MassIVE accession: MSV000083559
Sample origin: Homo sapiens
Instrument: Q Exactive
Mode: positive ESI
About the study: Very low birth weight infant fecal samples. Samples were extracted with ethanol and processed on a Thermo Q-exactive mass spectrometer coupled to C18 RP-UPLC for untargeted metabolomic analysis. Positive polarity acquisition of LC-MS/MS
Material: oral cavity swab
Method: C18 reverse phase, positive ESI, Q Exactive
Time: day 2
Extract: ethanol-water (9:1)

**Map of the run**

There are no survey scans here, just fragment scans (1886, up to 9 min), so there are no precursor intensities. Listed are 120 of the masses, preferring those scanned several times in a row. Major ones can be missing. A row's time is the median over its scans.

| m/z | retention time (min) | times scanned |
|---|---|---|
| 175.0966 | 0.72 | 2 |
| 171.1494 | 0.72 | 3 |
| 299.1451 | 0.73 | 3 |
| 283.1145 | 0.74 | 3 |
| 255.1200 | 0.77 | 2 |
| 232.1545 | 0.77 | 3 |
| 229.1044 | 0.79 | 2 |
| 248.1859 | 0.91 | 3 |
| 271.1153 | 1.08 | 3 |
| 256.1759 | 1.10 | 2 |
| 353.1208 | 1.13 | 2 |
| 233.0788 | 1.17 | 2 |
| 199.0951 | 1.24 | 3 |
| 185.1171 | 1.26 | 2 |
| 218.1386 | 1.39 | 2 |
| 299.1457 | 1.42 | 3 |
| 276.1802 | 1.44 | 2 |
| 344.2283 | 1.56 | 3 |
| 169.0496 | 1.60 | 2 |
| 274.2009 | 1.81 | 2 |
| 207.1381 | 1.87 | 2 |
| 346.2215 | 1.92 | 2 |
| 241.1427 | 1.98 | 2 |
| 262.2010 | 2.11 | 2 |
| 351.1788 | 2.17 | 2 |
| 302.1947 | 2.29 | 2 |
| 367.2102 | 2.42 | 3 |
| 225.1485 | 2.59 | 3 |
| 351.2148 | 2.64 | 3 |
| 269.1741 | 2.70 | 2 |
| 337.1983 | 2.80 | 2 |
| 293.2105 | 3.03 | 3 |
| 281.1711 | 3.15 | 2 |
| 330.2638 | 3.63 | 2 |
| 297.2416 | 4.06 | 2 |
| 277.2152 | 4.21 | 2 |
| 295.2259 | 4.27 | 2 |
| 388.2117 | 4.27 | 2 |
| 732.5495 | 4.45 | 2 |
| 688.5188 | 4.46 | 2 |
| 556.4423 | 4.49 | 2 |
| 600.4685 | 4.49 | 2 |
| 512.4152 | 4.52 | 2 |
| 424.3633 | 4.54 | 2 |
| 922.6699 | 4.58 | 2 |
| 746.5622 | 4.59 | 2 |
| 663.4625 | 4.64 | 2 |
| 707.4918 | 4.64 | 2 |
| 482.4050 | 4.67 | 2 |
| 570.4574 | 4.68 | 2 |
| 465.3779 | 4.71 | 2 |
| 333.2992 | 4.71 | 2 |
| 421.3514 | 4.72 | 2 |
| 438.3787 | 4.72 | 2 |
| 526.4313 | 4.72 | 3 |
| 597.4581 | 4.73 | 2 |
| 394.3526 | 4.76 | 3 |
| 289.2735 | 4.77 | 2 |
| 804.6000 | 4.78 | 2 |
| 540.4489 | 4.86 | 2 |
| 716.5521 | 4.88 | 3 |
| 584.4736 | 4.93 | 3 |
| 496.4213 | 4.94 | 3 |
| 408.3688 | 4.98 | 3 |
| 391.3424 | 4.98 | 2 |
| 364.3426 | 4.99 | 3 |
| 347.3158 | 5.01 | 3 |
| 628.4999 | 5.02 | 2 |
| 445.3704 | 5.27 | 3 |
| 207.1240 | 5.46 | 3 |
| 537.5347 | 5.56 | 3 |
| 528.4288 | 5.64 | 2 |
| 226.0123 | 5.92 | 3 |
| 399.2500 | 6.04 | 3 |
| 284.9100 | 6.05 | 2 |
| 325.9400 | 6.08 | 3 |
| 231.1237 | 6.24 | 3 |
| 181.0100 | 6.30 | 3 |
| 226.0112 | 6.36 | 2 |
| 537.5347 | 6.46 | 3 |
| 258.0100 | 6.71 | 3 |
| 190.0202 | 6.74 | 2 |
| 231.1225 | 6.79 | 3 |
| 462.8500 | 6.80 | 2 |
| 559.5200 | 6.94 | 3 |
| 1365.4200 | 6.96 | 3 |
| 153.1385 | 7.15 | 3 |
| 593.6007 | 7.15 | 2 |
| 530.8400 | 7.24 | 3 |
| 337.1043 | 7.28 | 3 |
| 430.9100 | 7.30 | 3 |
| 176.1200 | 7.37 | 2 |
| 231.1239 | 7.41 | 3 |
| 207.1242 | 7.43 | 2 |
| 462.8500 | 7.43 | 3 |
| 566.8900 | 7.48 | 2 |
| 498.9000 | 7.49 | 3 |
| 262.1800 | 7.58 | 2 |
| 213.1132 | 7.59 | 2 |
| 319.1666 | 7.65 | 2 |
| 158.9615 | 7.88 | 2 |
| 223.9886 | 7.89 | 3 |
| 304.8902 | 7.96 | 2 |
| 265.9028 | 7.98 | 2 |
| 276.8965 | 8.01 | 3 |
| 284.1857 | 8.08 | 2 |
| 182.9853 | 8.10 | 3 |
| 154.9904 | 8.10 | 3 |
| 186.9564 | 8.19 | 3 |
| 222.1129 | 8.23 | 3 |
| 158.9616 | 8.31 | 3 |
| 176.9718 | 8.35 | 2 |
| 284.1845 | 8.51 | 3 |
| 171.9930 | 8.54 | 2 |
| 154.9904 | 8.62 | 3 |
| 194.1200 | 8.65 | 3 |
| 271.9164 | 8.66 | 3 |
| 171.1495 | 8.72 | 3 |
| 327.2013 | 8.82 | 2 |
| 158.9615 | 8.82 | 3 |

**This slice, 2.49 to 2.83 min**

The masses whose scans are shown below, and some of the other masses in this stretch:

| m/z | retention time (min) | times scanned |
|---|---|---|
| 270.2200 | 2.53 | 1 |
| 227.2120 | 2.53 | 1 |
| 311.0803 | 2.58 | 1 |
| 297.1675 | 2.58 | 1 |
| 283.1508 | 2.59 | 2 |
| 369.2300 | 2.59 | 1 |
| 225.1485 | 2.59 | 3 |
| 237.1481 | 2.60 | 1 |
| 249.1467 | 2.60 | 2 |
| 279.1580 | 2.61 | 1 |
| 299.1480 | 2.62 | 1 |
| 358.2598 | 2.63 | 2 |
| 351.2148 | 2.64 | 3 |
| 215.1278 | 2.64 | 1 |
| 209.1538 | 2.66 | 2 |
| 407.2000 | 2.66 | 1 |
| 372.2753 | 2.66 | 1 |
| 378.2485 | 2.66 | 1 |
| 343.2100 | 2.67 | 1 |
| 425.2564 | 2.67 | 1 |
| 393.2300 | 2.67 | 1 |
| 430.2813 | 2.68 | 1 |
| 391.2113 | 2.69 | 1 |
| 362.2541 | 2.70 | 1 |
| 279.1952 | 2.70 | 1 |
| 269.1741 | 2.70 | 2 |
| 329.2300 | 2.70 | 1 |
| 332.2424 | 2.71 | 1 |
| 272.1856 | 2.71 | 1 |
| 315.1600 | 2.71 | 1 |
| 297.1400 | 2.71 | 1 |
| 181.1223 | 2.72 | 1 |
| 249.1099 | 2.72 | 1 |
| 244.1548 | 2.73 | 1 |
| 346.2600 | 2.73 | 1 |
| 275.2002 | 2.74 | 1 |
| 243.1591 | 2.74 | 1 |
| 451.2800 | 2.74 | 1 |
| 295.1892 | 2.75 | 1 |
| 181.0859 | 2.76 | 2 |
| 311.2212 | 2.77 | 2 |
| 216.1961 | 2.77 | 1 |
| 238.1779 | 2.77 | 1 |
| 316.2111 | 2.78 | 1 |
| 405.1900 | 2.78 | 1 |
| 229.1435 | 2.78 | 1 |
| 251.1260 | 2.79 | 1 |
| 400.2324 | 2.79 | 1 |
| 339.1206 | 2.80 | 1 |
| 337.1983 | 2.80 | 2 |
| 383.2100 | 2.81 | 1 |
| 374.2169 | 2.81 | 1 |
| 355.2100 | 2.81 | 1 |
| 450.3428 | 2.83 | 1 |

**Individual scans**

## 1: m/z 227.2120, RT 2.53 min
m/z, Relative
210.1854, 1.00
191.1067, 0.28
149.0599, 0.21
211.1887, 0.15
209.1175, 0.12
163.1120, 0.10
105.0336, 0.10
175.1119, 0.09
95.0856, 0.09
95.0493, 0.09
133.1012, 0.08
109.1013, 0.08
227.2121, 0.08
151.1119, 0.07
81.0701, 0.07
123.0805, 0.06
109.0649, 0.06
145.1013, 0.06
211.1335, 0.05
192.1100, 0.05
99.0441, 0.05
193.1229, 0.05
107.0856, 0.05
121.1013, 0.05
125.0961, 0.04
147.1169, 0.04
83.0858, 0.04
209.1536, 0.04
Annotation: Likely formula C13H26N2O ([M+H]+, ion C13H27N2O+). Estimated probability 0.80.
Peaks: 227.2121 C13H27N2O+ precursor; 210.1854 C13H24NO+; 125.0961 C8H13O+; 123.0805 C8H11O+; 121.1013 C9H13+; 109.1013 C8H13+; 109.0649 C7H9O+; 107.0856 C8H11+; 95.0856 C7H11+; 95.0493 C6H7O+; 83.0858 C6H11+; 81.0701 C6H9+

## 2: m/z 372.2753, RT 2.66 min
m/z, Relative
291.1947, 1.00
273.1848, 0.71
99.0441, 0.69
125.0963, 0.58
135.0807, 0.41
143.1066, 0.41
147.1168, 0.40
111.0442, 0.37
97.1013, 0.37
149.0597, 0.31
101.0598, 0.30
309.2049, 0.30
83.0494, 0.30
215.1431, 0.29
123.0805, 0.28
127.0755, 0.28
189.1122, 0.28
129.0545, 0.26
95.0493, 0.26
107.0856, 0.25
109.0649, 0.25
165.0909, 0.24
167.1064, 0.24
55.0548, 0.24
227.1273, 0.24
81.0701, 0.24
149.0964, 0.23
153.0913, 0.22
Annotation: Likely formula C20H34O5 ([M+NH4]+, ion C20H38NO5+). A better scan would help confirm this. Estimated probability 0.76.
Peaks: 309.2049 C18H29O4+; 291.1947 C18H27O3+; 273.1848 C18H25O2+; 227.1273 C12H19O4+; 189.1122 C9H17O4+; 167.1064 C10H15O2+; 165.0909 C10H13O2+; 153.0913 C9H13O2+; 149.0964 C10H13O+; 149.0597 C9H9O2+; 147.1168 C11H15+; 143.1066 C8H15O2+; 135.0807 C9H11O+; 129.0545 C6H9O3+; 127.0755 C7H11O2+; 125.0963 C8H13O+; 123.0805 C8H11O+; 111.0442 C6H7O2+; 109.0649 C7H9O+; 107.0856 C8H11+; 101.0598 C5H9O2+; 99.0441 C5H7O2+; 97.1013 C7H13+; 95.0493 C6H7O+; 83.0494 C5H7O+; 81.0701 C6H9+; 55.0548 C4H7+

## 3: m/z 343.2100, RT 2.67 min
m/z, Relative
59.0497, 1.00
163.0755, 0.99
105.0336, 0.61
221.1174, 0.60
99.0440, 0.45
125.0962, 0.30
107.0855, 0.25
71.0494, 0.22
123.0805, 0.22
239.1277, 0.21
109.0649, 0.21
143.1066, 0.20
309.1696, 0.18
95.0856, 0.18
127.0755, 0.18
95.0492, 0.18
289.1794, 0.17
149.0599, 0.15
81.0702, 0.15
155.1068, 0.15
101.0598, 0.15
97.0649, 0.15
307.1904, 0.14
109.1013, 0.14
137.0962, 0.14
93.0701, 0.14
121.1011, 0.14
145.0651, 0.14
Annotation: Best ion formula, uncertain: C18H31O6+. Estimated probability 0.78.
Peaks: 309.1696 C17H25O5+; 307.1904 C18H27O4+; 289.1794 C18H25O3+; 239.1277 C13H19O4+; 163.0755 C10H11O2+; 155.1068 C9H15O2+; 149.0599 C9H9O2+; 145.0651 C10H9O+; 143.1066 C8H15O2+; 137.0962 C9H13O+; 127.0755 C7H11O2+; 125.0962 C8H13O+; 123.0805 C8H11O+; 121.1011 C9H13+; 109.1013 C8H13+; 109.0649 C7H9O+; 107.0855 C8H11+; 105.0336 C7H5O+; 101.0598 C5H9O2+; 99.0440 C5H7O2+; 97.0649 C6H9O+; 95.0856 C7H11+; 95.0492 C6H7O+; 93.0701 C7H9+; 81.0702 C6H9+; 71.0494 C4H7O+; 59.0497 C3H7O+

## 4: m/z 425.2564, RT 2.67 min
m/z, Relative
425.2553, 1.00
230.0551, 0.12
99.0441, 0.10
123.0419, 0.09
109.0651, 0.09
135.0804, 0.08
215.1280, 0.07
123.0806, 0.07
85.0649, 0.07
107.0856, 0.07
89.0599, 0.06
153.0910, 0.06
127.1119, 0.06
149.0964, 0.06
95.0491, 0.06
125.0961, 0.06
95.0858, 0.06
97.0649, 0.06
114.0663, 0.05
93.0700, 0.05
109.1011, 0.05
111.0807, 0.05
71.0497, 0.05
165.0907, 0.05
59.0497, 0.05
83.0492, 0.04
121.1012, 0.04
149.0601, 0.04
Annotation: Small ions: 121.1012 C9H13+, 109.1011 C8H13+, 107.0856 C8H11+, 95.0858 C7H11+, 93.0700 C7H9+, 89.0599 C4H9O2+, 59.0497 C3H7O+. Commonly read as 89.0599 (polyethylene glycol unit), though other structures fit. No formula scored well. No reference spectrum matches.

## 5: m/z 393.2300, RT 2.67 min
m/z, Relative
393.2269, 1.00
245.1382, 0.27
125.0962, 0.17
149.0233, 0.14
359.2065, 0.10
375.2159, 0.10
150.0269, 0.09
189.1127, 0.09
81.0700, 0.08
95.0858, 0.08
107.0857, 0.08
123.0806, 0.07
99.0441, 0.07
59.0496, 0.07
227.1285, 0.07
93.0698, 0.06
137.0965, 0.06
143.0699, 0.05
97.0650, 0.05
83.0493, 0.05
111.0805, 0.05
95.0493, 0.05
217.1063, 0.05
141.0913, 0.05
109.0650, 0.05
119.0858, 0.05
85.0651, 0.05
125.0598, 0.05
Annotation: Best ion formula, uncertain: C22H33O6+. A better scan would help confirm this. Estimated probability 0.60.
Peaks: 393.2269 C22H33O6+ precursor; 375.2159 C22H31O5+; 245.1382 C12H21O5+; 227.1285 C12H19O4+; 217.1063 C10H17O5+; 189.1127 C9H17O4+; 149.0233 C8H5O3+; 143.0699 C7H11O3+; 141.0913 C8H13O2+; 137.0965 C9H13O+; 125.0962 C8H13O+; 125.0598 C7H9O2+; 123.0806 C8H11O+; 119.0858 C9H11+; 111.0805 C7H11O+; 109.0650 C7H9O+; 107.0857 C8H11+; 99.0441 C5H7O2+; 97.0650 C6H9O+; 95.0858 C7H11+; 95.0493 C6H7O+; 93.0698 C7H9+; 85.0651 C5H9O+; 83.0493 C5H7O+; 81.0700 C6H9+; 59.0496 C3H7O+

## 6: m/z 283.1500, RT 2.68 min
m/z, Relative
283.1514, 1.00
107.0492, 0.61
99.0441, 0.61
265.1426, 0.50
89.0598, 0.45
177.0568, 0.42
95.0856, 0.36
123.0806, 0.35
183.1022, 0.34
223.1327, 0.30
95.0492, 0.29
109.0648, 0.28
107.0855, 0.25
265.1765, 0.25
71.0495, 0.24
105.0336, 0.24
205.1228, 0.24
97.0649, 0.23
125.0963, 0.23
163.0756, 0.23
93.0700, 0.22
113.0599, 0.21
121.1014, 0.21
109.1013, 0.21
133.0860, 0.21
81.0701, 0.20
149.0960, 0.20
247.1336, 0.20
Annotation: Small ions: 121.1014 C9H13+, 109.1013 C8H13+, 107.0855 C8H11+, 95.0856 C7H11+, 93.0700 C7H9+, 89.0598 C4H9O2+, 81.0701 C6H9+. Commonly read as 89.0598 (polyethylene glycol unit), though other structures fit. Formula candidates: C13H24NaO5+ 0.13. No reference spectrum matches.

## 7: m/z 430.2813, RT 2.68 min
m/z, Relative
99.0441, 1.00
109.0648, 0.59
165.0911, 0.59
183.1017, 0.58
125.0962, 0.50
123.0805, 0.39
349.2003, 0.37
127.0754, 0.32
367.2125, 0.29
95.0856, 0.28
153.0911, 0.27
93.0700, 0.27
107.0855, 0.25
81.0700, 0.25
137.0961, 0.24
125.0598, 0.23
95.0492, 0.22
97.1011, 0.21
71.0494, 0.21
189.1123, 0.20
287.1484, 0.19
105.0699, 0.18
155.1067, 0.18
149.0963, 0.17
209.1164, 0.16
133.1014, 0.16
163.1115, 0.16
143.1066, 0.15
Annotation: Likely formula C22H36O7 ([M+NH4]+, ion C22H40NO7+). A better scan would help confirm this. Estimated probability 0.82.
Peaks: 367.2125 C20H31O6+; 349.2003 C20H29O5+; 287.1484 C14H23O6+; 209.1164 C12H17O3+; 189.1123 C9H17O4+; 183.1017 C10H15O3+; 165.0911 C10H13O2+; 163.1115 C11H15O+; 155.1067 C9H15O2+; 153.0911 C9H13O2+; 149.0963 C10H13O+; 143.1066 C8H15O2+; 137.0961 C9H13O+; 133.1014 C10H13+; 127.0754 C7H11O2+; 125.0962 C8H13O+; 125.0598 C7H9O2+; 123.0805 C8H11O+; 109.0648 C7H9O+; 107.0855 C8H11+; 105.0699 C8H9+; 99.0441 C5H7O2+; 97.1011 C7H13+; 95.0856 C7H11+; 95.0492 C6H7O+; 93.0700 C7H9+; 81.0700 C6H9+; 71.0494 C4H7O+

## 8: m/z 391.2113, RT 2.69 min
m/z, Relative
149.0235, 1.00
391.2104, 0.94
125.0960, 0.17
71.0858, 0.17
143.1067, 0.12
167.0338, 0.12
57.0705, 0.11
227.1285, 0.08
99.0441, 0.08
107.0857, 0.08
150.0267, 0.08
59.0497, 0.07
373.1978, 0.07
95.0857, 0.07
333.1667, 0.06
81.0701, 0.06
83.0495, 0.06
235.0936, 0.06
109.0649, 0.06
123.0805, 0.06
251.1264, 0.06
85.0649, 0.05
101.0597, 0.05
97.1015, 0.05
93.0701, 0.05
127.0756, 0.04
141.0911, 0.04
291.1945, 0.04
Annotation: Best ion formula, uncertain: C20H32NaO6+. Estimated probability 0.67.
Peaks: 391.2104 C20H32NaO6+ precursor; 373.1978 C20H30NaO5+; 333.1667 C17H26NaO5+; 235.0936 C11H16NaO4+; 227.1285 C12H19O4+; 167.0338 C8H7O4+; 149.0235 C8H5O3+; 143.1067 C8H15O2+; 141.0911 C8H13O2+; 127.0756 C7H11O2+; 125.0960 C8H13O+; 123.0805 C8H11O+; 109.0649 C7H9O+; 107.0857 C8H11+; 101.0597 C5H9O2+; 99.0441 C5H7O2+; 97.1015 C7H13+; 95.0857 C7H11+; 93.0701 C7H9+; 85.0649 C5H9O+; 83.0495 C5H7O+; 81.0701 C6H9+; 71.0858 C5H11+; 59.0497 C3H7O+; 57.0705 C4H9+

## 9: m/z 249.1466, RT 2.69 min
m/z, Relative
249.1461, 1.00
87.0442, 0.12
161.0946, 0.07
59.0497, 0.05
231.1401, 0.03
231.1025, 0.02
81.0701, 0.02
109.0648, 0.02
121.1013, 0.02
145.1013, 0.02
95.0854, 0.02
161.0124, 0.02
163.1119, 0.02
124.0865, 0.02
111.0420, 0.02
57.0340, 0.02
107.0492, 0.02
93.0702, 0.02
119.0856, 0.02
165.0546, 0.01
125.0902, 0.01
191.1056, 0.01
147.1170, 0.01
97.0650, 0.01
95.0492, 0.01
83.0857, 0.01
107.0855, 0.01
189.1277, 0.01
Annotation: Small ions: 124.0865 C6H10N3+, 121.1013 C9H13+, 107.0855 C8H11+, 95.0854 C7H11+, 93.0702 C7H9+, 87.0442 C4H7O2+, 83.0857 C6H11+, 81.0701 C6H9+, 59.0497 C3H7O+, 57.0340 C3H5O+. No formula scored well. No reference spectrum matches.

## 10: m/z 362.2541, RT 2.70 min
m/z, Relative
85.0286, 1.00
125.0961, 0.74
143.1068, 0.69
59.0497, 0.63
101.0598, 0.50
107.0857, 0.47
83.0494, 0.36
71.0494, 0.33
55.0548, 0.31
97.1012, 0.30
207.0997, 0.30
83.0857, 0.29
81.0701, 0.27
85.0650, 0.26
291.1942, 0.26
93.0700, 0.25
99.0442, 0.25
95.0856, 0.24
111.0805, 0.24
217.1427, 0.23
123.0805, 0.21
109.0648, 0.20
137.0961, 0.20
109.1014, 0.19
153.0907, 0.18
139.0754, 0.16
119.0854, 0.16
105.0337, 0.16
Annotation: Likely formula C18H32O6 ([M+NH4]+, ion C18H36NO6+). Estimated probability 0.88.
Peaks: 291.1942 C18H27O3+; 217.1427 C11H21O4+; 153.0907 C9H13O2+; 143.1068 C8H15O2+; 139.0754 C8H11O2+; 137.0961 C9H13O+; 125.0961 C8H13O+; 123.0805 C8H11O+; 119.0854 C9H11+; 111.0805 C7H11O+; 109.1014 C8H13+; 109.0648 C7H9O+; 107.0857 C8H11+; 105.0337 C7H5O+; 101.0598 C5H9O2+; 99.0442 C5H7O2+; 97.1012 C7H13+; 95.0856 C7H11+; 93.0700 C7H9+; 85.0650 C5H9O+; 85.0286 C4H5O2+; 83.0857 C6H11+; 83.0494 C5H7O+; 81.0701 C6H9+; 71.0494 C4H7O+; 59.0497 C3H7O+; 55.0548 C4H7+

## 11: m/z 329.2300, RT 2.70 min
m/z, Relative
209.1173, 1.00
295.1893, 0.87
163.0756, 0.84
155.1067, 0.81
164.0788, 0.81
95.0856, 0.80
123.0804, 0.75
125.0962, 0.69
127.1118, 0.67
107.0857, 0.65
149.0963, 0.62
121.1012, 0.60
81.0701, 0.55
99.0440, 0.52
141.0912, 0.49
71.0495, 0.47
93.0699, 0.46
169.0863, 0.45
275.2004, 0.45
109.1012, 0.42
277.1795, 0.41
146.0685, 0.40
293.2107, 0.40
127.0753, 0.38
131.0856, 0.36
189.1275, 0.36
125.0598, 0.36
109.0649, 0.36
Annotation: Likely formula C18H32O5 ([M+H]+, ion C18H33O5+). A better scan would help confirm this. Estimated probability 0.75.
Peaks: 295.1893 C17H27O4+; 293.2107 C18H29O3+; 277.1795 C17H25O3+; 275.2004 C18H27O2+; 169.0863 C9H13O3+; 163.0756 C10H11O2+; 155.1067 C9H15O2+; 149.0963 C10H13O+; 141.0912 C8H13O2+; 131.0856 C10H11+; 127.1118 C8H15O+; 127.0753 C7H11O2+; 125.0962 C8H13O+; 125.0598 C7H9O2+; 123.0804 C8H11O+; 121.1012 C9H13+; 109.1012 C8H13+; 109.0649 C7H9O+; 107.0857 C8H11+; 99.0440 C5H7O2+; 95.0856 C7H11+; 93.0699 C7H9+; 81.0701 C6H9+; 71.0495 C4H7O+

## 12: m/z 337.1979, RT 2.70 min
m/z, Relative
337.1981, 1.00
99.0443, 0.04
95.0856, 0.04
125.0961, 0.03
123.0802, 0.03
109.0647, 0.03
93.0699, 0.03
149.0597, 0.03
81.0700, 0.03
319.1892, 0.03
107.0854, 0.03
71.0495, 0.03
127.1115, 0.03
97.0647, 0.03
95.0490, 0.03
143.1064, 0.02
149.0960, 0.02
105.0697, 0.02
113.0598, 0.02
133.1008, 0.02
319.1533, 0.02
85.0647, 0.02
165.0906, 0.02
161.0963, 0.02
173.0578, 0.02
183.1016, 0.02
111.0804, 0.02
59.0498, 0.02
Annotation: Likely formula C17H30O5 ([M+Na]+, ion C17H30NaO5+). Another ion of the same compound would help confirm this. Estimated probability 0.73.
Peaks: 337.1981 C17H30NaO5+ precursor; 319.1892 C17H28NaO4+; 183.1016 C10H15O3+; 165.0906 C10H13O2+; 161.0963 C11H13O+; 149.0960 C10H13O+; 149.0597 C9H9O2+; 143.1064 C8H15O2+; 133.1008 C10H13+; 127.1115 C8H15O+; 125.0961 C8H13O+; 123.0802 C8H11O+; 113.0598 C6H9O2+; 111.0804 C7H11O+; 109.0647 C7H9O+; 107.0854 C8H11+; 105.0697 C8H9+; 99.0443 C5H7O2+; 97.0647 C6H9O+; 95.0856 C7H11+; 95.0490 C6H7O+; 93.0699 C7H9+; 85.0647 C5H9O+; 81.0700 C6H9+; 71.0495 C4H7O+; 59.0498 C3H7O+

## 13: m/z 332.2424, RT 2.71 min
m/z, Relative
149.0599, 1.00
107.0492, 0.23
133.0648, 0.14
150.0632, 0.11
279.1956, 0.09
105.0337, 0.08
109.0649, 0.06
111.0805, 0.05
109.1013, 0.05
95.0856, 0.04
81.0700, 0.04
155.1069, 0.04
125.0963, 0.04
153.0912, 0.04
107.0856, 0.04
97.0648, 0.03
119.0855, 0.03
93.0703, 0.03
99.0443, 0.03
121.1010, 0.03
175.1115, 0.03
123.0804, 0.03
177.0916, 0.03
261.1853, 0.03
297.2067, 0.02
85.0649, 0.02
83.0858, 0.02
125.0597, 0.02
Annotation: Likely formula C17H30O5 ([M+NH4]+, ion C17H34NO5+). Estimated probability 0.75.
Peaks: 279.1956 C17H27O3+; 155.1069 C9H15O2+; 149.0599 C9H9O2+; 133.0648 C9H9O+; 111.0805 C7H11O+; 109.1013 C8H13+; 109.0649 C7H9O+; 107.0492 C7H7O+; 105.0337 C7H5O+; 95.0856 C7H11+; 81.0700 C6H9+

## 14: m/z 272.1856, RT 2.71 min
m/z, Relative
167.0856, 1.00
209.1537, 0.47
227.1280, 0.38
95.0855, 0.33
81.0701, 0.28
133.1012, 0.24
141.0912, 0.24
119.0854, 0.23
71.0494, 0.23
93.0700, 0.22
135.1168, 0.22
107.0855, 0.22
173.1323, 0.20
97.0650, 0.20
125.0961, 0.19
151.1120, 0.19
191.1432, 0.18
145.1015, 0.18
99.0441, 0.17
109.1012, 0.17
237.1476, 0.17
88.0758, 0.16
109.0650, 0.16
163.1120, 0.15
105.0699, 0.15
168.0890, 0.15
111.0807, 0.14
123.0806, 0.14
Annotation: Likely formula C14H22O4 ([M+NH4]+, ion C14H26NO4+). Estimated probability 0.87.
Peaks: 237.1476 C14H21O3+; 227.1280 C12H19O4+; 209.1537 C13H21O2+; 191.1432 C13H19O+; 173.1323 C13H17+; 163.1120 C11H15O+; 151.1120 C10H15O+; 145.1015 C11H13+; 141.0912 C8H13O2+; 135.1168 C10H15+; 133.1012 C10H13+; 125.0961 C8H13O+; 123.0806 C8H11O+; 119.0854 C9H11+; 111.0807 C7H11O+; 109.1012 C8H13+; 109.0650 C7H9O+; 107.0855 C8H11+; 105.0699 C8H9+; 99.0441 C5H7O2+; 97.0650 C6H9O+; 95.0855 C7H11+; 93.0700 C7H9+; 81.0701 C6H9+; 71.0494 C4H7O+

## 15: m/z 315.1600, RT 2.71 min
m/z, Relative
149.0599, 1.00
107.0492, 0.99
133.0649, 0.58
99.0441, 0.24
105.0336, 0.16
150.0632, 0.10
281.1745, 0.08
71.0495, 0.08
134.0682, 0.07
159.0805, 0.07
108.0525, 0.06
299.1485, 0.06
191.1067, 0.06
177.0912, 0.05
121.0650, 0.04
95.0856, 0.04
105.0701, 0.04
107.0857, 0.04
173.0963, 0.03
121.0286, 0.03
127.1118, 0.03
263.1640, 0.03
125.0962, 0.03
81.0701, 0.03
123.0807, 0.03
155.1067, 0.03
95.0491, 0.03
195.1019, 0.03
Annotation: Likely Platyphyllonol, O=C(CCc1ccc(O)cc1)CC(O)CCc1ccc(O)cc1 or a close isomer (C19H22O4, [M+H]+). Estimated probability 0.79.
Peaks: 191.1067 C12H15O2+; 177.0912 C11H13O2+; 159.0805 C11H11O+; 149.0599 C9H9O2+; 133.0649 C9H9O+; 107.0492 C7H7O+; 105.0336 C7H5O+; 99.0441 C5H7O2+; 71.0495 C4H7O+
Chance of each structure for C19H22O4 [M+H]+: Platyphyllonol, O=C(CCc1ccc(O)cc1)CC(O)CCc1ccc(O)cc1, p=38%; none of these, p=62%

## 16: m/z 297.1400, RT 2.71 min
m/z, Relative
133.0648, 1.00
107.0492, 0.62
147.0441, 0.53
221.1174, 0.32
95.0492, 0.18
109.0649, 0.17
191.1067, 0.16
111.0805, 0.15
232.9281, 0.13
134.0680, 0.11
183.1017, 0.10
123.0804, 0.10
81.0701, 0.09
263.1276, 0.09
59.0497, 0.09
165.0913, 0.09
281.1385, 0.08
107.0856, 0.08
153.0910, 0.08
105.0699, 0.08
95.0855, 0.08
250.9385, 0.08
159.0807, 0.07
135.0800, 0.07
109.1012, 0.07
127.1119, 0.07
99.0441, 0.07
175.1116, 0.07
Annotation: Small ions: 109.1012 C8H13+, 107.0856 C8H11+, 105.0699 C8H9+, 95.0855 C7H11+, 81.0701 C6H9+, 59.0497 C3H7O+. No formula scored well. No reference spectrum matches.

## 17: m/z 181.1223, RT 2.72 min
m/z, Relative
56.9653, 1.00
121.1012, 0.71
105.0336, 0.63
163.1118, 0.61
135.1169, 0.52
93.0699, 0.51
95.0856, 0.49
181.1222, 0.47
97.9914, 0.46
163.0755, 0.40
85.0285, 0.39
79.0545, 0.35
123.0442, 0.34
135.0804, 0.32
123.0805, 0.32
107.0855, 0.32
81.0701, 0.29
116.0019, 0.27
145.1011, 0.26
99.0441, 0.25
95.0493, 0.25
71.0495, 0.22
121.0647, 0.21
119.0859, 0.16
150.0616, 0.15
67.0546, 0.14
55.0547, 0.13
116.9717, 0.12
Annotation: Ion formula C11H17O2+; adduct and structure open. Estimated probability 1.00.
Peaks: 181.1222 C11H17O2+ precursor; 163.1118 C11H15O+; 145.1011 C11H13+; 135.1169 C10H15+; 135.0804 C9H11O+; 123.0805 C8H11O+; 123.0442 C7H7O2+; 121.1012 C9H13+; 121.0647 C8H9O+; 119.0859 C9H11+; 107.0855 C8H11+; 99.0441 C5H7O2+; 95.0856 C7H11+; 95.0493 C6H7O+; 93.0699 C7H9+; 85.0285 C4H5O2+; 81.0701 C6H9+; 79.0545 C6H7+; 71.0495 C4H7O+; 67.0546 C5H7+; 55.0547 C4H7+

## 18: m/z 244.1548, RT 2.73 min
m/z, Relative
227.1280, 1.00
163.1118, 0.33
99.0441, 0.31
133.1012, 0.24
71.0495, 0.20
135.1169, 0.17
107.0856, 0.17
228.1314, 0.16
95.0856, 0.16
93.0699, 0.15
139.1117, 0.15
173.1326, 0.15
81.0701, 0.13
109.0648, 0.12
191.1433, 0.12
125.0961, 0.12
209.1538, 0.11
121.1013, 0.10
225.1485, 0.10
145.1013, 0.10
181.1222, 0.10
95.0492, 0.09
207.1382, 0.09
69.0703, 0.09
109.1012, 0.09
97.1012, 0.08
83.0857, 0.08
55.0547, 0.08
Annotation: Likely formula C12H18O4 ([M+NH4]+, ion C12H22NO4+). Estimated probability 0.90.
Peaks: 227.1280 C12H19O4+; 181.1222 C11H17O2+; 163.1118 C11H15O+; 145.1013 C11H13+; 139.1117 C9H15O+; 135.1169 C10H15+; 133.1012 C10H13+; 125.0961 C8H13O+; 121.1013 C9H13+; 109.1012 C8H13+; 109.0648 C7H9O+; 107.0856 C8H11+; 99.0441 C5H7O2+; 97.1012 C7H13+; 95.0856 C7H11+; 95.0492 C6H7O+; 93.0699 C7H9+; 83.0857 C6H11+; 81.0701 C6H9+; 71.0495 C4H7O+; 69.0703 C5H9+; 55.0547 C4H7+

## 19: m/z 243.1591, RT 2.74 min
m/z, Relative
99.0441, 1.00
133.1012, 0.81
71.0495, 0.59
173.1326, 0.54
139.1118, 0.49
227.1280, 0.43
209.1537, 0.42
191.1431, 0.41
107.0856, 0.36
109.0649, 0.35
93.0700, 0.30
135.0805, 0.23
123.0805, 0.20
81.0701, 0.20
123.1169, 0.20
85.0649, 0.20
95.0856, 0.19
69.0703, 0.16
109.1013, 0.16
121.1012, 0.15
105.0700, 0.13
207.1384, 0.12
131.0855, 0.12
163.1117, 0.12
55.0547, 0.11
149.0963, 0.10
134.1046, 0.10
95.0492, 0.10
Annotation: Likely formula C13H22O4 ([M+H]+, ion C13H23O4+). Estimated probability 0.89.
Peaks: 227.1280 C12H19O4+; 207.1384 C13H19O2+; 163.1117 C11H15O+; 149.0963 C10H13O+; 139.1118 C9H15O+; 133.1012 C10H13+; 131.0855 C10H11+; 123.1169 C9H15+; 123.0805 C8H11O+; 121.1012 C9H13+; 109.1013 C8H13+; 109.0649 C7H9O+; 107.0856 C8H11+; 105.0700 C8H9+; 99.0441 C5H7O2+; 95.0856 C7H11+; 95.0492 C6H7O+; 93.0700 C7H9+; 85.0649 C5H9O+; 81.0701 C6H9+; 71.0495 C4H7O+; 69.0703 C5H9+; 55.0547 C4H7+

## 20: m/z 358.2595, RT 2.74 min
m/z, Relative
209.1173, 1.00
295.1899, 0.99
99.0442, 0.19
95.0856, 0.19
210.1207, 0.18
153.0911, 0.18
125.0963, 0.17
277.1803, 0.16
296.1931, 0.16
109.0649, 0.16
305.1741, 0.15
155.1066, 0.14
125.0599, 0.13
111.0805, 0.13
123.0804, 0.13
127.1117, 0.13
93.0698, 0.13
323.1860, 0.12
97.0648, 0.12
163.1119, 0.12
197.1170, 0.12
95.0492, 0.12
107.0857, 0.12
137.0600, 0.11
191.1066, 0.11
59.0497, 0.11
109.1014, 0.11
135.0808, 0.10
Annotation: Best ion formula, uncertain: C19H36NO5+. Estimated probability 0.55.
Peaks: 295.1899 C17H27O4+; 277.1803 C17H25O3+; 197.1170 C11H17O3+; 191.1066 C12H15O2+; 163.1119 C11H15O+; 155.1066 C9H15O2+; 153.0911 C9H13O2+; 137.0600 C8H9O2+; 135.0808 C9H11O+; 127.1117 C8H15O+; 125.0963 C8H13O+; 125.0599 C7H9O2+; 123.0804 C8H11O+; 111.0805 C7H11O+; 109.1014 C8H13+; 109.0649 C7H9O+; 107.0857 C8H11+; 99.0442 C5H7O2+; 97.0648 C6H9O+; 95.0856 C7H11+; 95.0492 C6H7O+; 93.0698 C7H9+; 59.0497 C3H7O+

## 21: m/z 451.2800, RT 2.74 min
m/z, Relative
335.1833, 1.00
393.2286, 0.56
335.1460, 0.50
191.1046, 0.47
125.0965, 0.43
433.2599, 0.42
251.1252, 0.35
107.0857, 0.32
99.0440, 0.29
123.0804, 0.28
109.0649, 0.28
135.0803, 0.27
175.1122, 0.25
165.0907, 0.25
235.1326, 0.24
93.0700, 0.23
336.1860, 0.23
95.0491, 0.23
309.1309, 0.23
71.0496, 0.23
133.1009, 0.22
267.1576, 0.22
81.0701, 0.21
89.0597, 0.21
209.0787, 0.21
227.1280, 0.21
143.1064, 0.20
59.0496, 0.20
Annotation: Small ions: 133.1009 C10H13+, 107.0857 C8H11+, 93.0700 C7H9+, 89.0597 C4H9O2+, 81.0701 C6H9+, 59.0496 C3H7O+. Commonly read as 89.0597 (polyethylene glycol unit), though other structures fit. No formula scored well. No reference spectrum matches.

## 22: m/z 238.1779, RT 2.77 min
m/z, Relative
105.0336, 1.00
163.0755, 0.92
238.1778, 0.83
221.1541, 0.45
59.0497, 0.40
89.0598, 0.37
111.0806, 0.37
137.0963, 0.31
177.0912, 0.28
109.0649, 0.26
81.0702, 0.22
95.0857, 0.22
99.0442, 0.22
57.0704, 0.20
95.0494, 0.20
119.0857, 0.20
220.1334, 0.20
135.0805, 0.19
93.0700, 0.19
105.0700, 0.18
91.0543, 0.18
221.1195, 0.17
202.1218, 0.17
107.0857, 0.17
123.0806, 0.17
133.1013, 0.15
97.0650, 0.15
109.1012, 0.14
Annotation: Ion formula C12H25NNaO2+; adduct and structure open. Another ion of the same compound would help confirm this. Estimated probability 0.98.
Peaks: 238.1778 C12H25NNaO2+ precursor; 137.0963 C9H13O+; 133.1013 C10H13+; 123.0806 C8H11O+; 119.0857 C9H11+; 111.0806 C7H11O+; 109.1012 C8H13+; 109.0649 C7H9O+; 107.0857 C8H11+; 105.0700 C8H9+; 99.0442 C5H7O2+; 97.0650 C6H9O+; 95.0857 C7H11+; 95.0494 C6H7O+; 93.0700 C7H9+; 91.0543 C7H7+; 81.0702 C6H9+; 59.0497 C3H7O+; 57.0704 C4H9+

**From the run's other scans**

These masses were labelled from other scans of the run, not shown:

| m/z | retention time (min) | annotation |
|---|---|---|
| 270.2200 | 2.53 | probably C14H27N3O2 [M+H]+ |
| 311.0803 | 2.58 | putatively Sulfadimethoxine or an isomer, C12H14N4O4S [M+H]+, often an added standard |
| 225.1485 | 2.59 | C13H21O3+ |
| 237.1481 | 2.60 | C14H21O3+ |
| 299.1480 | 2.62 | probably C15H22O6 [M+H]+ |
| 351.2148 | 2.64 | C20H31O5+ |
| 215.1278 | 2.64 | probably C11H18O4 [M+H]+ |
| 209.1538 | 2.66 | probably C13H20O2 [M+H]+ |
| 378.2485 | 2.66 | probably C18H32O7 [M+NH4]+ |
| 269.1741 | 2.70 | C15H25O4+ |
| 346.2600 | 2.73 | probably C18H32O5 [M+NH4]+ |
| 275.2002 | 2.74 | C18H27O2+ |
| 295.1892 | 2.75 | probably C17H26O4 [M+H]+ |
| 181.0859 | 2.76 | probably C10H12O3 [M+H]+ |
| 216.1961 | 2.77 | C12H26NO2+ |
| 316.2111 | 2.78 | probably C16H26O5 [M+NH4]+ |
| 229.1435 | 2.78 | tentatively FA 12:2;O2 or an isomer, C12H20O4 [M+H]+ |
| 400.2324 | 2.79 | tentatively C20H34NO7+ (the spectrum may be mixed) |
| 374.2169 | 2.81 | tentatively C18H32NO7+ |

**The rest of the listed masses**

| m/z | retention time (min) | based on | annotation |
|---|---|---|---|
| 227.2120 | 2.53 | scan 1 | probably C13H26N2O [M+H]+ |
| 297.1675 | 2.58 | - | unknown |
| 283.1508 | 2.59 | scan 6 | unknown |
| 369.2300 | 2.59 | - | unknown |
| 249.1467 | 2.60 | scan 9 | unknown |
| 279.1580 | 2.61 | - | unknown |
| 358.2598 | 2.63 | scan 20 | tentatively C19H36NO5+ |
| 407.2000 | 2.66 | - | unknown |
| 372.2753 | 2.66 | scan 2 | probably C20H34O5 [M+NH4]+ |
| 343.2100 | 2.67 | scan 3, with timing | probably [M+H-H2O]+ of the molecule that gives 378.2485 (C18H32O7) |
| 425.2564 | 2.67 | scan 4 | unknown |
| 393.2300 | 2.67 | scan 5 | tentatively C22H33O6+ |
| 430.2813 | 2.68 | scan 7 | probably C22H36O7 [M+NH4]+ |
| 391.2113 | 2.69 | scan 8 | tentatively C20H32NaO6+ |
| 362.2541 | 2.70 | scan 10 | probably C18H32O6 [M+NH4]+ |
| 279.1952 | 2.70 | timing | probably [M+H-2H2O]+ of the molecule that gives 332.2424 (C17H30O5) |
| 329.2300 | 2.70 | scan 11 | probably C18H32O5 [M+H]+ |
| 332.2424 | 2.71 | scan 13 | probably C17H30O5 [M+NH4]+ |
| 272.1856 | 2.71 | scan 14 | probably C14H22O4 [M+NH4]+ |
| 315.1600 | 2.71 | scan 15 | likely Platyphyllonol or an isomer, C19H22O4 [M+H]+ |
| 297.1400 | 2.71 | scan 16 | unknown |
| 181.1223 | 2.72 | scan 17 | C11H17O2+ |
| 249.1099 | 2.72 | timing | probably [M+Na]+ of the molecule that gives 244.1548 (C12H18O4) |
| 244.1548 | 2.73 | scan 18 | probably C12H18O4 [M+NH4]+ |
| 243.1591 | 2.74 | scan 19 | probably C13H22O4 [M+H]+ |
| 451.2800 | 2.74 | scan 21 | unknown |
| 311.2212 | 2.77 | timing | probably [M+H-H2O]+ of the molecule that gives 346.2600 (C18H32O5) |
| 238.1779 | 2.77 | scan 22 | probably C12H25NNaO2+ |
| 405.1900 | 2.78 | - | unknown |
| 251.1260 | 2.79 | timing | probably [M+Na]+ of the molecule that gives 229.1435 (tentatively FA 12:2;O2 or an isomer) |
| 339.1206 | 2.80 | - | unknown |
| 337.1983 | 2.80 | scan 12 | probably C17H30O5 [M+Na]+ |
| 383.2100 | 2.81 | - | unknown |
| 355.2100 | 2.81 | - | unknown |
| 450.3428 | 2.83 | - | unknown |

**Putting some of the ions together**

- At 2.66 min, 2 masses probably come from one molecule, C18H32O7: 378.2485 [M+NH4]+ and 343.2100 [M+H-H2O]+.
- At 2.71 min, 2 masses probably come from one molecule, C17H30O5: 332.2424 [M+NH4]+ and 279.1952 [M+H-2H2O]+.
- At 2.73 min, 2 masses probably come from one molecule, C12H18O4: 244.1548 [M+NH4]+ and 249.1099 [M+Na]+.
- At 2.73 min, 2 masses probably come from one molecule, C18H32O5: 346.2600 [M+NH4]+ and 311.2212 [M+H-H2O]+.
- At 2.78 min, 2 masses probably come from one molecule, tentatively FA 12:2;O2 or an isomer (C12H20O4): 229.1435 [M+H]+ and 251.1260 [M+Na]+.